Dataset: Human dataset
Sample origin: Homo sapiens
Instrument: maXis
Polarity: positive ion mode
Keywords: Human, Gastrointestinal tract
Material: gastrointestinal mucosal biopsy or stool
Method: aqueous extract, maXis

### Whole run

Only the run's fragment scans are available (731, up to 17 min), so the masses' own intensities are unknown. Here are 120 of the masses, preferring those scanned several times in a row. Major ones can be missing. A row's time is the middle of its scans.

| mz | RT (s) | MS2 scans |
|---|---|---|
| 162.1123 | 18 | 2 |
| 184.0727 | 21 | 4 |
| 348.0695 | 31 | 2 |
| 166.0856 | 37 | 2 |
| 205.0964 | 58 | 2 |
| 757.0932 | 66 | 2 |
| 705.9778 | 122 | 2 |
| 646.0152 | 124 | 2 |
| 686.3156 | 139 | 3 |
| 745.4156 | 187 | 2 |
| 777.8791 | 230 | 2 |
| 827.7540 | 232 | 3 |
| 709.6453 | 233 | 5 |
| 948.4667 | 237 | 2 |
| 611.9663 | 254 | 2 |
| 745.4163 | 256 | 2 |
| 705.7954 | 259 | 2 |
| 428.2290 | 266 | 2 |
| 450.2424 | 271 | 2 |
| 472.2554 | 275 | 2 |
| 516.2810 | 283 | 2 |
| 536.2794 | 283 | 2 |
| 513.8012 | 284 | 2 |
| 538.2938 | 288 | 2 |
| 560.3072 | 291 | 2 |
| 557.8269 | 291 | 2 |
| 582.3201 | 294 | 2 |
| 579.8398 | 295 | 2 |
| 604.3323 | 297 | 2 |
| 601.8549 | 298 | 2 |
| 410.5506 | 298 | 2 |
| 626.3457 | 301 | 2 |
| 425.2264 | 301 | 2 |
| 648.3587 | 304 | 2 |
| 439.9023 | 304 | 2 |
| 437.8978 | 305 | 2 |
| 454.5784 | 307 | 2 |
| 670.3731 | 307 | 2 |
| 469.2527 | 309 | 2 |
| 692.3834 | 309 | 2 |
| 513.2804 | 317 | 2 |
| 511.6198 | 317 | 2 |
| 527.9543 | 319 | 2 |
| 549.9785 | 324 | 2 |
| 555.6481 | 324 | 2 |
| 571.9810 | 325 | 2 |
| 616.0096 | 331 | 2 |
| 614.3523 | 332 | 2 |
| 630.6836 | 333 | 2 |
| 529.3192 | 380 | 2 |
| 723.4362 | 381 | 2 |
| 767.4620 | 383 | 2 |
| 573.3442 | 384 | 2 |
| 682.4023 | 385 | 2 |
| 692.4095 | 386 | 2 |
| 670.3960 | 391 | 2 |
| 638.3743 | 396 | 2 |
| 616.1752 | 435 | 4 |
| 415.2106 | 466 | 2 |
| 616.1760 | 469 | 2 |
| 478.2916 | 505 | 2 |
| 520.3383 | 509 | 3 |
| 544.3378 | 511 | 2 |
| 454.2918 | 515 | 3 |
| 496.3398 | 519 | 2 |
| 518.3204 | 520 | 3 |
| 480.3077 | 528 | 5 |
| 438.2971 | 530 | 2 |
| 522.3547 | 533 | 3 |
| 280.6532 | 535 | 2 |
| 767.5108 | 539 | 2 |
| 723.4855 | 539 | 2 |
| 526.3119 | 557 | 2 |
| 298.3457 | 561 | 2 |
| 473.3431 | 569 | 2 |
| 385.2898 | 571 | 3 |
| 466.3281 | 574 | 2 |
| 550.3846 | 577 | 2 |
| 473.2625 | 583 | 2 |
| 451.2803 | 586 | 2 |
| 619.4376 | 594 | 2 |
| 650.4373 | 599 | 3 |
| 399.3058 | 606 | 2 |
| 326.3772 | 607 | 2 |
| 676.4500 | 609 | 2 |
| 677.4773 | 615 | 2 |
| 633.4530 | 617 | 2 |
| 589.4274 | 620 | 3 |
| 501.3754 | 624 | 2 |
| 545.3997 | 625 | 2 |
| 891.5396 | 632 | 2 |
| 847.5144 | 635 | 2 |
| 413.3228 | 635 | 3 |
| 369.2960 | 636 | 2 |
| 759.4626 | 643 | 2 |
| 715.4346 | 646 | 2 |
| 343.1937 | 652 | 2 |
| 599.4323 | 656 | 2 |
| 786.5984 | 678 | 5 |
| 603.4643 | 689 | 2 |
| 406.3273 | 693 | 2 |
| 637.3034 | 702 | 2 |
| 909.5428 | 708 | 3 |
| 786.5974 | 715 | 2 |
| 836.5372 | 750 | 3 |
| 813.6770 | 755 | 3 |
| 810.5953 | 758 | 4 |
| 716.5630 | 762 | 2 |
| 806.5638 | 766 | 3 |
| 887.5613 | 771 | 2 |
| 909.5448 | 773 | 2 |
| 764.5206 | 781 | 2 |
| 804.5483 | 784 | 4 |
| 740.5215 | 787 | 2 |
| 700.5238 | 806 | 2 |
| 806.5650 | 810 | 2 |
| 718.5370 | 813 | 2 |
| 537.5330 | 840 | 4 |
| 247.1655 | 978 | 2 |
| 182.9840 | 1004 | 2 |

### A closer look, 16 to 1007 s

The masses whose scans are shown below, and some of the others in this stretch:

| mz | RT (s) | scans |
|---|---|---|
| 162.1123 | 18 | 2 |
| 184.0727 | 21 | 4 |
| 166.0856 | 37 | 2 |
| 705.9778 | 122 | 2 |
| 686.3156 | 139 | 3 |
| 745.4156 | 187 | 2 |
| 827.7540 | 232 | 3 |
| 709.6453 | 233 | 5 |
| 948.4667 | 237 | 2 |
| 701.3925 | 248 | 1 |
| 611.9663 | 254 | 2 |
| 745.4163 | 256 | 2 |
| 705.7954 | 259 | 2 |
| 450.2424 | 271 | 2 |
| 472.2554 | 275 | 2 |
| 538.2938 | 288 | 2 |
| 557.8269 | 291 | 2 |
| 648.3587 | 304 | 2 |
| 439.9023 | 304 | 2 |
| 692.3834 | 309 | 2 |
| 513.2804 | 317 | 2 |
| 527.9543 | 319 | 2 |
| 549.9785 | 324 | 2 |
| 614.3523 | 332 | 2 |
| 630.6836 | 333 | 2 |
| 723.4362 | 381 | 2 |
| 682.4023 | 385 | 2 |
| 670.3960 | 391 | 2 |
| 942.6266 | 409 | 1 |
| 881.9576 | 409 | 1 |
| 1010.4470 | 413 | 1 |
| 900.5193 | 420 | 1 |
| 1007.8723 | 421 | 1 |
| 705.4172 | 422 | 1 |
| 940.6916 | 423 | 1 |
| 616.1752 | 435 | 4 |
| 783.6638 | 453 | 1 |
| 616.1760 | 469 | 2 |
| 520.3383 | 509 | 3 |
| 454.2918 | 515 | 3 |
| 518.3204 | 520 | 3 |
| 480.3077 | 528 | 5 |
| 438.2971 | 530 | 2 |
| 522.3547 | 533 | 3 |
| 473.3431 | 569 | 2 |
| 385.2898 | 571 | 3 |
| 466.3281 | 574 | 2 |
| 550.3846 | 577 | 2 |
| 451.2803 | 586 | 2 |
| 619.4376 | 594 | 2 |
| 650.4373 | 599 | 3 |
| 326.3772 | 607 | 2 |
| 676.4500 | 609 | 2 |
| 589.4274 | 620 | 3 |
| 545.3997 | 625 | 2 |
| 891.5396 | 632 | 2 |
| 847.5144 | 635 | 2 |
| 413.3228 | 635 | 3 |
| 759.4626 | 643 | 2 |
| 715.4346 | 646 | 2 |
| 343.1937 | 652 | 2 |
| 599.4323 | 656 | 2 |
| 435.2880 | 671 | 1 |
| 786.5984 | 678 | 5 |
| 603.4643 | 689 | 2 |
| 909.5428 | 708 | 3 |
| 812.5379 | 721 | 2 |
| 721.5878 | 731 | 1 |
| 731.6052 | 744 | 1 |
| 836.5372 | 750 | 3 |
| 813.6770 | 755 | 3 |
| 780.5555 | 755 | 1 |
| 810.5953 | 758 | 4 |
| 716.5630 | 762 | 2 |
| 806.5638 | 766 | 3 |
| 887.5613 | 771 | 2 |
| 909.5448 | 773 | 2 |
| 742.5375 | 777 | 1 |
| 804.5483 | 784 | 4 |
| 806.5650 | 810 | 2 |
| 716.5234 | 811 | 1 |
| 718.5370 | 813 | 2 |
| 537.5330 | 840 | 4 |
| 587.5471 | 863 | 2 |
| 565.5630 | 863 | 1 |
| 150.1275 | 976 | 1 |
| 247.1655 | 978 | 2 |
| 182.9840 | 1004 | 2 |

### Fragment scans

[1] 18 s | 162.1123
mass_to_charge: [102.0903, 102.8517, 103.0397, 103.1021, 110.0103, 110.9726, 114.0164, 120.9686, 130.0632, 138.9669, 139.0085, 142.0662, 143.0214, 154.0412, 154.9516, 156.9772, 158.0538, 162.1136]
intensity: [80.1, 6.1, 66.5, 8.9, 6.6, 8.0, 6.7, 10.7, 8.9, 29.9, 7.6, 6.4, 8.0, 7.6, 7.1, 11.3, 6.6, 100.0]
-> Ion formula C7H16NO3+; adduct and structure open. Confidence 0.94. Likely class: Organonitrogen compounds.
Assigned peaks: 162.1136 = C7H16NO3+ precursor; 103.0397 = C4H7O3+; 102.0903 = C5H12NO+

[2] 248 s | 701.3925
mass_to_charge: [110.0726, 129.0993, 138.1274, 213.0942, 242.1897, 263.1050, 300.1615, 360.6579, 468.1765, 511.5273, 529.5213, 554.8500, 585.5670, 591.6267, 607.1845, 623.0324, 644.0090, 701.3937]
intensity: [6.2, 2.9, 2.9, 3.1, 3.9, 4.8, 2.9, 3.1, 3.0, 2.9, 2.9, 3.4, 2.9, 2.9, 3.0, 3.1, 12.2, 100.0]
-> Tentative composition C30H62NaO16+. This ion alone may not settle the call.

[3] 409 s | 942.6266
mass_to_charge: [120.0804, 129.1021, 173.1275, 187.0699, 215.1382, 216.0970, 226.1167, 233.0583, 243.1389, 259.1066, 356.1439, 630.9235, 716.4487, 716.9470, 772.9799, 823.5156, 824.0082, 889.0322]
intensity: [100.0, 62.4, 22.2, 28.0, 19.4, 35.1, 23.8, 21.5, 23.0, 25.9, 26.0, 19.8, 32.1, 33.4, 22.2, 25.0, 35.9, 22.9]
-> By mass alone: 120.0804 C8H10N+. Commonly read as 120.0804 (phenylalanine immonium), though other structures fit. No confident formula. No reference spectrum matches.

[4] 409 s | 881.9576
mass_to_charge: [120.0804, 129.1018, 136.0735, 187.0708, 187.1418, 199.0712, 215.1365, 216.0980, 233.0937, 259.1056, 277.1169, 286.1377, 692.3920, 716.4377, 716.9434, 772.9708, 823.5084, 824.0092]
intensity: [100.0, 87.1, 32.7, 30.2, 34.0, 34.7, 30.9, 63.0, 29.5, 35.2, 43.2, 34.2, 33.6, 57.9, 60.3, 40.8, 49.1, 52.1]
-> By mass alone: 120.0804 C8H10N+. Commonly read as 120.0804 (phenylalanine immonium), though other structures fit. No confident formula. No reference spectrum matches.

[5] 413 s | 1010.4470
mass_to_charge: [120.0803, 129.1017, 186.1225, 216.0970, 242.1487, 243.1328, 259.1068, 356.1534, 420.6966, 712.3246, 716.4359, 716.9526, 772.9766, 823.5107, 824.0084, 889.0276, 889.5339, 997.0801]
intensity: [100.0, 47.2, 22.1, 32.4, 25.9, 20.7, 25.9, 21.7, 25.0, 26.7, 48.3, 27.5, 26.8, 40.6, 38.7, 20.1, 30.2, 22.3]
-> By mass alone: 120.0803 C8H10N+. Commonly read as 120.0803 (phenylalanine immonium), though other structures fit. No confident formula. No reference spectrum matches.

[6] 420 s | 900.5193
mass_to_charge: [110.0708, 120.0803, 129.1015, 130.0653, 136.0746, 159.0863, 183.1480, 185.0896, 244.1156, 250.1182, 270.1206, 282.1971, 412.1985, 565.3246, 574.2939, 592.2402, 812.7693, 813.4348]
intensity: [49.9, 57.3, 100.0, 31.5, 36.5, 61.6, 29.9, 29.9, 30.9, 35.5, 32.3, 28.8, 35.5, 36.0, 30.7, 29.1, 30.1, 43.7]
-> By mass alone: 130.0653 C9H8N+, 120.0803 C8H10N+. Commonly read as 130.0653 (indole methylene), 120.0803 (phenylalanine immonium), though other structures fit. No confident formula. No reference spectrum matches.

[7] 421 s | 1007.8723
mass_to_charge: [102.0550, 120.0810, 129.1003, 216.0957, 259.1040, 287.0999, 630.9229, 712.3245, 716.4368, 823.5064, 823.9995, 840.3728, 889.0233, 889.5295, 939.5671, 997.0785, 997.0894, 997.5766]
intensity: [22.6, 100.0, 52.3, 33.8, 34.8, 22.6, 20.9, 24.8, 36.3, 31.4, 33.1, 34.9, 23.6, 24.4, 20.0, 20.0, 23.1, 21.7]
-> By mass alone: 120.0810 C8H10N+, 102.0550 C4H8NO2+. Commonly read as 120.0810 (phenylalanine immonium), though other structures fit. No confident formula. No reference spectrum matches.

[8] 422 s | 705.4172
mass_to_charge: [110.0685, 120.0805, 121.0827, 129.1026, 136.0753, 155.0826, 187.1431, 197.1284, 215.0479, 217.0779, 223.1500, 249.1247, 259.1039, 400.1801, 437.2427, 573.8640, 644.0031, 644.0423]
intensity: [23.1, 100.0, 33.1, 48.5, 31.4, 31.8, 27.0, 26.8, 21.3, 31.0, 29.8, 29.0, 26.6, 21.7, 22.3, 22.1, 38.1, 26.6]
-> By mass alone: 129.1026 C6H13N2O+, 120.0805 C8H10N+. Commonly read as 120.0805 (phenylalanine immonium), though other structures fit. No confident formula. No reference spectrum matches.

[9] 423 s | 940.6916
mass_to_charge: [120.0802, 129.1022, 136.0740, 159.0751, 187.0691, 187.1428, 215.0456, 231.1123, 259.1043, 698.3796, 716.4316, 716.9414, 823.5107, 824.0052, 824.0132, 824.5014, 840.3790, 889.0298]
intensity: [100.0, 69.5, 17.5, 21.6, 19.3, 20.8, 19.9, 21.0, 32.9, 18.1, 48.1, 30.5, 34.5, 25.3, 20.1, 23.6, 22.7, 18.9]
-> By mass alone: 120.0802 C8H10N+. Commonly read as 120.0802 (phenylalanine immonium), though other structures fit. No confident formula. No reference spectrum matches.

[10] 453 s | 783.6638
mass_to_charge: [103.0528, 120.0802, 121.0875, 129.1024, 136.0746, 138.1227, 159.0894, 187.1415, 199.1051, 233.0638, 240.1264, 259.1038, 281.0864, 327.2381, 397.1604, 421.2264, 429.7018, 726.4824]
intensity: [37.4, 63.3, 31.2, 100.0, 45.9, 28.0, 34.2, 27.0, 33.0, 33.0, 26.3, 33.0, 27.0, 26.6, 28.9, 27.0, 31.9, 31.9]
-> By mass alone: 120.0802 C8H10N+. Commonly read as 120.0802 (phenylalanine immonium), though other structures fit. No confident formula. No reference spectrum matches.

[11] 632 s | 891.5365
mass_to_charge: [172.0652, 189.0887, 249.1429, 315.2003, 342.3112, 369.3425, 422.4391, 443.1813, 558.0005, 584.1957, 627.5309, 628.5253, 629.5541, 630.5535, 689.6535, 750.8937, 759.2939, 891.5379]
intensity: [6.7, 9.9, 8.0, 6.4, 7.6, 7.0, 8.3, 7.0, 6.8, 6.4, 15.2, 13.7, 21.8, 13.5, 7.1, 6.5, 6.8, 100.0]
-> Tentative composition C47H81NaO12P+. This ion alone may not settle the call.

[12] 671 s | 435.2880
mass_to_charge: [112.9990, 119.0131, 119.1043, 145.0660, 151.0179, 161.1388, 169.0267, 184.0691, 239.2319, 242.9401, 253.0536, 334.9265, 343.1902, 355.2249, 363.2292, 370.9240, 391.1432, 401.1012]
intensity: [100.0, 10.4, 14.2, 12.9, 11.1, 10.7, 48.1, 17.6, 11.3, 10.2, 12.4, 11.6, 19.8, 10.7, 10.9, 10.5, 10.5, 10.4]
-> Tentative composition C22H44O6P+. This scan alone may not settle the call. Confidence 0.78.
Assigned peaks: 363.2292 = C18H36O5P+; 355.2249 = C16H36O6P+; 112.9990 = CH6O4P+
Candidates, with the chance of each: (4-octadecanoyloxy-3-oxobutyl)phosphonic acid, CCCCCCCCCCCCCCCCCC(=O)OCC(=O)CCP(=O)(O)O as [M+H]+, p=0.11; CCCCCCCCCCCCCCCCCC(=O)OCC(O)COP(=O)(O)OC as [M+H-H2O]+, p=0.09; CCC(=O)CCCCCCCCCCCCCCCOC1COP(=O)(O)CC1O as [M+H]+, p=0.08; CCC(=O)CCCCCCCCCCCCCCCOC1CP(=O)(O)OCC1O as [M+H]+, p=0.07; not listed, p=0.65

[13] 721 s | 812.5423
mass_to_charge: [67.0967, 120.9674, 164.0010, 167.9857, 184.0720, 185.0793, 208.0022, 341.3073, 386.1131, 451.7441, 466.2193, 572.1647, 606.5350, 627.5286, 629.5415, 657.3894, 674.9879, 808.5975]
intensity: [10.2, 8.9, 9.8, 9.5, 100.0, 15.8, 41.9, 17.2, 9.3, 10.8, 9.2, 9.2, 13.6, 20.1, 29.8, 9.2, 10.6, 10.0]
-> A weak lead: PS 38:4, C44H78NO10P, [M+H]+. Confidence 0.53.
Assigned peaks: 466.2193 = C20H37NO9P+; 386.1131 = C20H21NO5P+; 185.0793 = C9H13O4+; 184.0720 = C5H15NO4P+; 120.9674 = C2H2O4P+

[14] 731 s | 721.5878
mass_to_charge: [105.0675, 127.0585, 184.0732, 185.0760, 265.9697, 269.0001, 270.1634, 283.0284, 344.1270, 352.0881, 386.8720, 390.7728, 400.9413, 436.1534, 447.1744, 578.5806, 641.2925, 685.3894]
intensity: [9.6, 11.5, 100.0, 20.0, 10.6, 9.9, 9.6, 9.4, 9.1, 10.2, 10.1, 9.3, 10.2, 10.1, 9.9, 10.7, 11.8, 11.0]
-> Tentative composition C39H82N2O7P+. This scan alone may not settle the call. Confidence 0.72.
Assigned peaks: 184.0732 = C5H15NO4P+

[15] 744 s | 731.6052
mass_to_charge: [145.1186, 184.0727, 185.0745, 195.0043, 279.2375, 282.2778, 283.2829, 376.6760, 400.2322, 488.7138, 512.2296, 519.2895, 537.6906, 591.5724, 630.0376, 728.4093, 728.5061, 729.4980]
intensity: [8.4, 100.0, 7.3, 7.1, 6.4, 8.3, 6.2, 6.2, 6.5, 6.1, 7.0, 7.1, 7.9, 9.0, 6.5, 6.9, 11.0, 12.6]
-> SM 36:1;O2, C41H83N2O6P, [M+H]+; sphingomyelin by its class-specific fragments.
Assigned peaks: 282.2778 = C18H36NO+; 184.0727 = C5H15NO4P+

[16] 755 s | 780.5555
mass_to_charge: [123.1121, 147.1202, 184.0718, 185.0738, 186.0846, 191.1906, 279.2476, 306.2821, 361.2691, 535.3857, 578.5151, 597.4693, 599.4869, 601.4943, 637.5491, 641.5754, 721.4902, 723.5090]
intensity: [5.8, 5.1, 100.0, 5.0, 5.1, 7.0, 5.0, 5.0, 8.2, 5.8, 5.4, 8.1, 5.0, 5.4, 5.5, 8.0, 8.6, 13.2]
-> phosphatidylcholine; PC 36:5; C44H78NO8P; [M+H]+.
Assigned peaks: 578.5151 = C36H68NO4+; 184.0718 = C5H15NO4P+

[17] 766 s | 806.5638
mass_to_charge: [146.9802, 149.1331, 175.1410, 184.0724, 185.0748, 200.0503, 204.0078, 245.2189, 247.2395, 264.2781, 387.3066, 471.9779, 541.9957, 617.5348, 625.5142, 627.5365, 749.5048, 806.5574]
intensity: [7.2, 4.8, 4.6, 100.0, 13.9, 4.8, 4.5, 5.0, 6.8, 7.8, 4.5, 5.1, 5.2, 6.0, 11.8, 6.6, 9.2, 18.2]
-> Ion C46H81NO8P+, likely [M+H]+ of C46H80NO8P; structure open. Confidence 0.82. Likely class: Glycerophospholipids.
Assigned peaks: 749.5048 = C43H74O8P+; 627.5365 = C41H71O4+; 247.2395 = C18H31+; 184.0724 = C5H15NO4P+; 149.1331 = C11H17+

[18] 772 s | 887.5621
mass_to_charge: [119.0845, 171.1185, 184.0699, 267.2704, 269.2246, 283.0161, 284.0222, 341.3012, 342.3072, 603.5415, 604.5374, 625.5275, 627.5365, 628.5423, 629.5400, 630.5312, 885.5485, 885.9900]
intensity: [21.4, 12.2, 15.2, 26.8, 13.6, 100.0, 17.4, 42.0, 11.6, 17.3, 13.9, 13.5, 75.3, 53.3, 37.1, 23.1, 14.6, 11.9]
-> Likely the lipid PI 38:4 (C47H83O13P, [M+H]+). Confidence 0.75.
Assigned peaks: 627.5365 = C41H71O4+; 603.5415 = C36H76O4P+; 341.3012 = C21H41O3+; 283.0161 = C15H8O4P+; 269.2246 = C20H29+; 119.0845 = C9H11+

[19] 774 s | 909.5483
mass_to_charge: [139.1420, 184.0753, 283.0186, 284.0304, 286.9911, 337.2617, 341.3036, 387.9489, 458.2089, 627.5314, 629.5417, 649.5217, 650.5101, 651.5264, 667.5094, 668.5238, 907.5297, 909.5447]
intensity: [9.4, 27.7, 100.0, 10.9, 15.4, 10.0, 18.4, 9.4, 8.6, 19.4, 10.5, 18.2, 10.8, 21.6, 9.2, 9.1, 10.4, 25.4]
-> Comes out with scan 18, and the two masses fit one molecule, C47H83O13P, as [M+H]+ there and [M+Na]+ here. A weak lead: PI 38:4, C47H83O13P, [M+Na]+. Confidence 0.58.
Assigned peaks: 909.5447 = C47H83NaO13P+ precursor; 341.3036 = C21H41O3+; 286.9911 = C8H9NaO8P+

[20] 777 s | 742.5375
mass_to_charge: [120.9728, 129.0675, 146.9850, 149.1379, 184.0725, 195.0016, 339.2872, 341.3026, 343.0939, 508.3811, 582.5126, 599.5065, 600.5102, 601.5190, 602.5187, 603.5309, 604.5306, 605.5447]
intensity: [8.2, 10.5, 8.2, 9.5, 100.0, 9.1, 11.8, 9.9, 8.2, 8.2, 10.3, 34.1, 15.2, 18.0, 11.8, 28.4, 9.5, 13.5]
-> Tentative composition C41H77NO8P+. Confidence 0.83.
Assigned peaks: 604.5306 = C38H70NO4+; 603.5309 = C39H71O4+; 601.5190 = C39H69O4+; 599.5065 = C39H67O4+; 341.3026 = C21H41O3+; 339.2872 = C21H39O3+; 184.0725 = C5H15NO4P+; 146.9850 = C4H4O4P+

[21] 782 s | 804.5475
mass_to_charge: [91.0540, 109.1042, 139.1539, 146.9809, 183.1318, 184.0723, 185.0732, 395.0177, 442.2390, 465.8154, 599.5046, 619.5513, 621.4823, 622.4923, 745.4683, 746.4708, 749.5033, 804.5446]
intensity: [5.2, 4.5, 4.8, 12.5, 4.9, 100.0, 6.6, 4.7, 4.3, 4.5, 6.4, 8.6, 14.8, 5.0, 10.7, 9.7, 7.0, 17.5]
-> Likely the lipid PC 38:7 (C46H78NO8P, [M+H]+). Confidence 0.89.
Assigned peaks: 804.5446 = C46H79NO8P+ precursor; 749.5033 = C43H74O8P+; 746.4708 = C42H69NO8P+; 184.0723 = C5H15NO4P+; 91.0540 = C7H7+

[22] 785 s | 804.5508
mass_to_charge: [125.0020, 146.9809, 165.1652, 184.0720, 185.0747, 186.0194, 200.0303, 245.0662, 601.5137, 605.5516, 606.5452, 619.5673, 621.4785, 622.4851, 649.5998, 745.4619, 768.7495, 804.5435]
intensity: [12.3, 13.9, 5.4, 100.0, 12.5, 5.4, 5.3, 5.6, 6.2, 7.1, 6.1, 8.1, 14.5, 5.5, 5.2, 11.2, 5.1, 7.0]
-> Ion C46H79NO8P+, likely [M+H]+ of C46H78NO8P; structure open. Confidence 0.82. Likely class: Glycerophospholipids.
Assigned peaks: 804.5435 = C46H79NO8P+ precursor; 619.5673 = C40H75O4+; 606.5452 = C38H72NO4+; 200.0303 = C4H11NO6P+; 184.0720 = C5H15NO4P+

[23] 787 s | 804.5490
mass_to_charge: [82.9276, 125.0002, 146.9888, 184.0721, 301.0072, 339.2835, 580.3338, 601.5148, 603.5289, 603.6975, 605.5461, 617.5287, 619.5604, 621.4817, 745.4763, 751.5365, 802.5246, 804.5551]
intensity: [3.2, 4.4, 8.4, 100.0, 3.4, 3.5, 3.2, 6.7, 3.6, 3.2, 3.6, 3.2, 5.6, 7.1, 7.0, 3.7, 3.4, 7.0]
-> Likely the lipid PC 38:7 (C46H78NO8P, [M+H]+). Confidence 0.85.
Assigned peaks: 804.5551 = C46H79NO8P+ precursor; 745.4763 = C43H70O8P+; 601.5148 = C39H69O4+; 184.0721 = C5H15NO4P+; 125.0002 = C2H6O4P+

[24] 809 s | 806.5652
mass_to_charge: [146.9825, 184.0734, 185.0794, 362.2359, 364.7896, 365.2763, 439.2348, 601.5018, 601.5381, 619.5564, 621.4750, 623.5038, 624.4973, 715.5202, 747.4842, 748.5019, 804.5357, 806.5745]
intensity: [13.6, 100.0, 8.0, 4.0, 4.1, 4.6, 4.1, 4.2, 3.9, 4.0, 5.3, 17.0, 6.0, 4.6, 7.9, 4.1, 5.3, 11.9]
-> Likely the lipid PC 38:6 (C46H80NO8P, [M+H]+). Confidence 0.75.
Assigned peaks: 806.5745 = C46H81NO8P+ precursor; 715.5202 = C40H76O8P+; 184.0734 = C5H15NO4P+; 146.9825 = C4H4O4P+

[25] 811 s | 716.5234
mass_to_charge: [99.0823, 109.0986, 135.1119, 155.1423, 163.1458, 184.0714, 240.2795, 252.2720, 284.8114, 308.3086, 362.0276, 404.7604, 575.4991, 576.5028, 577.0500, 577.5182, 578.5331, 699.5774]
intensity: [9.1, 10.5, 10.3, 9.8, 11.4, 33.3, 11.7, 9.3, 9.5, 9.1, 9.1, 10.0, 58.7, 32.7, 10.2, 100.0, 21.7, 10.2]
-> Tentative composition C39H75NO8P+. Confidence 0.79. Likely class: Glycerophospholipids.
Assigned peaks: 577.5182 = C37H69O4+; 575.4991 = C37H67O4+; 184.0714 = C5H15NO4P+; 155.1423 = C10H19O+

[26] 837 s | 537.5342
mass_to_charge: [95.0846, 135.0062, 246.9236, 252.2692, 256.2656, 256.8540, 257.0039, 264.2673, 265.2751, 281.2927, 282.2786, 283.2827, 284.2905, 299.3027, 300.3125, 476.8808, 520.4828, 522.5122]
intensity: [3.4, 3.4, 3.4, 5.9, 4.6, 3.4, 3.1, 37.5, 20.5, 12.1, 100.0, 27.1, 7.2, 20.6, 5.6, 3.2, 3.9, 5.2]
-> Tentative composition C34H69N2O2+. Confidence 0.63.
Assigned peaks: 299.3027 = C18H39N2O+; 282.2786 = C18H36NO+; 281.2927 = C18H37N2+; 264.2673 = C18H34N+; 252.2692 = C17H34N+
Candidates for C34H68N2O2 [M+H]+, with the chance of each: N-[2-(hexadecanoylamino)ethyl]hexadecanamide, CCCCCCCCCCCCCCCC(=O)NCCNC(=O)CCCCCCCCCCCCCCC, p=0.33; N-(2-aminoethyl)-N-hexadecanoylhexadecanamide, CCCCCCCCCCCCCCCC(=O)N(CCN)C(=O)CCCCCCCCCCCCCCC, p=0.04; not listed, p=0.63

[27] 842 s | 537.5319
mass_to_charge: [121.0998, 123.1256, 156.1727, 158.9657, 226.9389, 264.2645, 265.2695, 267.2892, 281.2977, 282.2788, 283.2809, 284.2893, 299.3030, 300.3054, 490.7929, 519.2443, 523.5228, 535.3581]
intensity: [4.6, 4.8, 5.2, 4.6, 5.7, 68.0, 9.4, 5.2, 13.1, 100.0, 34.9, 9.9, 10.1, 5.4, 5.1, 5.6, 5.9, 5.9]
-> Ion formula C34H69N2O2+; adduct and structure open. This scan alone may not settle the call.

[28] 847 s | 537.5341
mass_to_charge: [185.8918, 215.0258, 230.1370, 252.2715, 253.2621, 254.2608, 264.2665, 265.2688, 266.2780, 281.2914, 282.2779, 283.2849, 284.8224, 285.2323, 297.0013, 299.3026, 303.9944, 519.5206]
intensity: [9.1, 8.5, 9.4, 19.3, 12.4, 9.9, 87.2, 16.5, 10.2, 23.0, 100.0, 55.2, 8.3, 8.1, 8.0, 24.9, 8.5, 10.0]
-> Tentative composition C34H69N2O2+. Confidence 0.63.
Assigned peaks: 519.5206 = C34H67N2O+; 299.3026 = C18H39N2O+; 282.2779 = C18H36NO+; 264.2665 = C18H34N+; 253.2621 = C16H33N2+
Candidates for C34H68N2O2 [M+H]+, with the chance of each: N-[2-(hexadecanoylamino)ethyl]hexadecanamide, CCCCCCCCCCCCCCCC(=O)NCCNC(=O)CCCCCCCCCCCCCCC, p=0.32; N-(2-aminoethyl)-N-hexadecanoylhexadecanamide, CCCCCCCCCCCCCCCC(=O)N(CCN)C(=O)CCCCCCCCCCCCCCC, p=0.04; not listed, p=0.64

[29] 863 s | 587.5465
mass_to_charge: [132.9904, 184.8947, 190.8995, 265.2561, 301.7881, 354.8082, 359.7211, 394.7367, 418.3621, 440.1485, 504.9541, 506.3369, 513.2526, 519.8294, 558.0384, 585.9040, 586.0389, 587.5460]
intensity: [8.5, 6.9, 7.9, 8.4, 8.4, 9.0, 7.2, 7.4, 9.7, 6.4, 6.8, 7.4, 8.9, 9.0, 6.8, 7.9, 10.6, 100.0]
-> Tentative composition C36H72N2NaO2+. This ion alone may not settle the call.

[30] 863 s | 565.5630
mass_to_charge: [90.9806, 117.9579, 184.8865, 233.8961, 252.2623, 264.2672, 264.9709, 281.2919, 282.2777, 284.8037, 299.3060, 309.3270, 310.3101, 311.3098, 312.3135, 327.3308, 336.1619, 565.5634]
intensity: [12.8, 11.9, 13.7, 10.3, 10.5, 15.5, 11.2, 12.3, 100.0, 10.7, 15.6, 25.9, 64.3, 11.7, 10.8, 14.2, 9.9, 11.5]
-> Tentatively N-[2-(hexadecanoylamino)ethyl]octadecanamide, CCCCCCCCCCCCCCCCCC(=O)NCCNC(=O)CCCCCCCCCCCCCCC or a related isomer (C36H72N2O2, [M+H]+). This scan alone may not settle the call. Confidence 0.69.
Assigned peaks: 565.5634 = C36H73N2O2+ precursor; 310.3101 = C20H40NO+; 309.3270 = C20H41N2+; 299.3060 = C18H39N2O+; 282.2777 = C18H36NO+; 281.2919 = C18H37N2+; 264.2672 = C18H34N+

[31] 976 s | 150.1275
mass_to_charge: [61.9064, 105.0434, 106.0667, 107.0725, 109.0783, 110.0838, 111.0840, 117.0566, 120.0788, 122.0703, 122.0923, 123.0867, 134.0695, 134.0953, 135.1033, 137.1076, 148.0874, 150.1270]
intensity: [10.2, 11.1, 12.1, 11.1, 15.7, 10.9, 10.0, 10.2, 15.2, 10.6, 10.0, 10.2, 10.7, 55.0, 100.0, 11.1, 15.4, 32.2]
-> Ion formula C10H16N+; adduct and structure open. Confidence 0.99.
Assigned peaks: 150.1270 = C10H16N+ precursor; 134.0953 = C9H12N+

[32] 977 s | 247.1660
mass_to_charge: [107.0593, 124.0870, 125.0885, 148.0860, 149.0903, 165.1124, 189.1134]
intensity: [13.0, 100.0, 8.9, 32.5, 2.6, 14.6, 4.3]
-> Tentative composition C12H19N6+. Confidence 0.74.
Assigned peaks: 189.1134 = C10H13N4+; 165.1124 = C8H13N4+; 148.0860 = C8H10N3+; 124.0870 = C6H10N3+; 107.0593 = C6H7N2+

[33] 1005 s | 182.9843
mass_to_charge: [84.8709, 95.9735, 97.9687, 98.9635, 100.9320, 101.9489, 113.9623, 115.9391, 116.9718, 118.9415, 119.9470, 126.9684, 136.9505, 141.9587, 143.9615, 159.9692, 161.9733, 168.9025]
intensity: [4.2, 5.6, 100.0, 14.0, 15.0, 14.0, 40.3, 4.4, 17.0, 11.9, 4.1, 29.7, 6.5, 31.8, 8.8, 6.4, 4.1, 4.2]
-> Likely inorganic or metal-containing ion. Confidence 0.80.

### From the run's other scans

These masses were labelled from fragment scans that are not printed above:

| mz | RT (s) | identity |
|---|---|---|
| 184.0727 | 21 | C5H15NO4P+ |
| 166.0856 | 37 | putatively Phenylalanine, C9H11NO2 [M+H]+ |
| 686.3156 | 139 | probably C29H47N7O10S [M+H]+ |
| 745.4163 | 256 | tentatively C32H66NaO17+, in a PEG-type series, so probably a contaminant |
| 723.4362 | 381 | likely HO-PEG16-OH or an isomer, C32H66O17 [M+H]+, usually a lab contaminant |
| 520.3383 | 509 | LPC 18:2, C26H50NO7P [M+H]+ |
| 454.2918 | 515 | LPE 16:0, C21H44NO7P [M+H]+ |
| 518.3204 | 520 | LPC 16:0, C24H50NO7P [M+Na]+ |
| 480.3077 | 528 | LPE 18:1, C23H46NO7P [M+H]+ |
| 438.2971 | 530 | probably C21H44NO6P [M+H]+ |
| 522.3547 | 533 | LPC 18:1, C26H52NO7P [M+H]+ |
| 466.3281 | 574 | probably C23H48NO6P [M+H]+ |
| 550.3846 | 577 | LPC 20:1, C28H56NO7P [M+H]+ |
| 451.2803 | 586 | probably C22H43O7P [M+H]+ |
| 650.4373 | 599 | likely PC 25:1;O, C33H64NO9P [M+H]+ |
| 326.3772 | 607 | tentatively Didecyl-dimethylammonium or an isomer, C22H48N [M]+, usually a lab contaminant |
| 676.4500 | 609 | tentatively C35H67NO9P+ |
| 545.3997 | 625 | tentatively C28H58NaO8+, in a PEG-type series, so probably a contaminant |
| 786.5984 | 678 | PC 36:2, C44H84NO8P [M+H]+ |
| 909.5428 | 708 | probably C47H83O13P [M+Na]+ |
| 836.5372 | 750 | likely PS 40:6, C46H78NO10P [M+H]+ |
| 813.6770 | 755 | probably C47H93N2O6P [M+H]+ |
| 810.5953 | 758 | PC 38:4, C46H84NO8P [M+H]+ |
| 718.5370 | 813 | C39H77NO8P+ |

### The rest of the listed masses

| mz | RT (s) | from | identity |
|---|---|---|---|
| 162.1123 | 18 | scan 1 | C7H16NO3+ |
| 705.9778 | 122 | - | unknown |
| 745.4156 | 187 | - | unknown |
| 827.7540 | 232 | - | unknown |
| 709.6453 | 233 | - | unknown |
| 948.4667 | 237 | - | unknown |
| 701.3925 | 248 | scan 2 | tentatively C30H62NaO16+, in a PEG-type series, so probably a contaminant |
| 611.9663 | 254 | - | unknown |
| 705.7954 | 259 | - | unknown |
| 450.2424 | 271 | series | likely a PEG-type polymer or detergent, one of a series with steps of C2H4O |
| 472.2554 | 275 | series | likely a PEG-type polymer or detergent, one of a series with steps of C2H4O |
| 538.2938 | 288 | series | likely a PEG-type polymer or detergent, one of a series with steps of C2H4O |
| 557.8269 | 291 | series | likely a PEG-type polymer or detergent, one of a series with steps of C2H4O |
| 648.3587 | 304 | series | likely a PEG-type polymer or detergent, one of a series with steps of C2H4O |
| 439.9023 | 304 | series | likely a PEG-type polymer or detergent, one of a series with steps of C2H4O |
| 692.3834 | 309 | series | likely a PEG-type polymer or detergent, one of a series with steps of C2H4O |
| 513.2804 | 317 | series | likely a PEG-type polymer or detergent, one of a series with steps of C2H4O |
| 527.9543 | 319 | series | likely a PEG-type polymer or detergent, one of a series with steps of C2H4O |
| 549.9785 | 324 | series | likely a PEG-type polymer or detergent, one of a series with steps of C2H4O |
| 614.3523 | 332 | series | likely a PEG-type polymer or detergent, one of a series with steps of C2H4O |
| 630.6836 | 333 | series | likely a PEG-type polymer or detergent, one of a series with steps of C2H4O |
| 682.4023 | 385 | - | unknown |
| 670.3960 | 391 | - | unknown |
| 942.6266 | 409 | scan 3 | unknown |
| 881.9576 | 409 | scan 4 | unknown |
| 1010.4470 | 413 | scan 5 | unknown |
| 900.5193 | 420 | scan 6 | unknown |
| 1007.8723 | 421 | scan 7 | unknown |
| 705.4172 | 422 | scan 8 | unknown |
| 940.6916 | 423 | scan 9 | unknown |
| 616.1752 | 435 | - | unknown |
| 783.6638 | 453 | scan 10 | unknown |
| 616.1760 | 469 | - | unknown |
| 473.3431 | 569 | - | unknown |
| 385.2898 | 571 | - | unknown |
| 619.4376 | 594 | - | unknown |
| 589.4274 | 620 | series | likely a PEG-type polymer or detergent, one of a series with steps of C2H4O |
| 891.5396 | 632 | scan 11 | tentatively C47H81NaO12P+, in a PEG-type series, so probably a contaminant |
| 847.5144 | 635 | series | likely a PEG-type polymer or detergent, one of a series with steps of C2H4O |
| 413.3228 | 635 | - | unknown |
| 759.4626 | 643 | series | likely a PEG-type polymer or detergent, one of a series with steps of C2H4O |
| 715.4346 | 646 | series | likely a PEG-type polymer or detergent, one of a series with steps of C2H4O |
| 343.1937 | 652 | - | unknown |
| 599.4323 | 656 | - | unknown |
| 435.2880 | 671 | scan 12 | tentatively C22H44O6P+ |
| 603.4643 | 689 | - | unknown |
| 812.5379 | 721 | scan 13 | tentatively PS 38:4, C44H78NO10P [M+H]+ |
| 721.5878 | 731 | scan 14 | tentatively C39H82N2O7P+ |
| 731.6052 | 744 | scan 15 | SM 36:1;O2, C41H83N2O6P [M+H]+ |
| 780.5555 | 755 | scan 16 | PC 36:5, C44H78NO8P [M+H]+ |
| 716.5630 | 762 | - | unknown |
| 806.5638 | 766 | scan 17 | probably C46H80NO8P [M+H]+ |
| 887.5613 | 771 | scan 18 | likely PI 38:4, C47H83O13P [M+H]+ |
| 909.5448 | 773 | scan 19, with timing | probably [M+Na]+ of the molecule that gives 887.5613 (likely PI 38:4) |
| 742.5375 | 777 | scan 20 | tentatively C41H77NO8P+ |
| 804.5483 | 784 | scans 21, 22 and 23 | likely PC 38:7, C46H78NO8P [M+H]+ |
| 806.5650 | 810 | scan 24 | likely PC 38:6, C46H80NO8P [M+H]+ |
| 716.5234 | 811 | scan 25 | tentatively C39H75NO8P+ |
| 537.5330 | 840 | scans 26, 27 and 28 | tentatively C34H69N2O2+ |
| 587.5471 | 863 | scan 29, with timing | probably [M+Na]+ of the molecule that gives 565.5630 (tentatively N-[2-(hexadecanoylamino)ethyl]octadecanamide or an isomer), usually a lab contaminant |
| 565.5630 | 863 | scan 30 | tentatively N-[2-(hexadecanoylamino)ethyl]octadecanamide or an isomer, C36H72N2O2 [M+H]+, usually a lab contaminant |
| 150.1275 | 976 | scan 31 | C10H16N+ |
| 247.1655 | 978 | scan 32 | tentatively C12H19N6+ |
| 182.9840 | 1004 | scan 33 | probably an inorganic or metal-containing ion |

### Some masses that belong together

- At 771 s, 2 masses probably come from one molecule, likely PI 38:4 (C47H83O13P): 887.5613 [M+H]+ and 909.5448 [M+Na]+.
- At 863 s, 2 masses probably come from one molecule, tentatively N-[2-(hexadecanoylamino)ethyl]octadecanamide or an isomer (C36H72N2O2), usually a lab contaminant: 565.5630 [M+H]+ and 587.5471 [M+Na]+.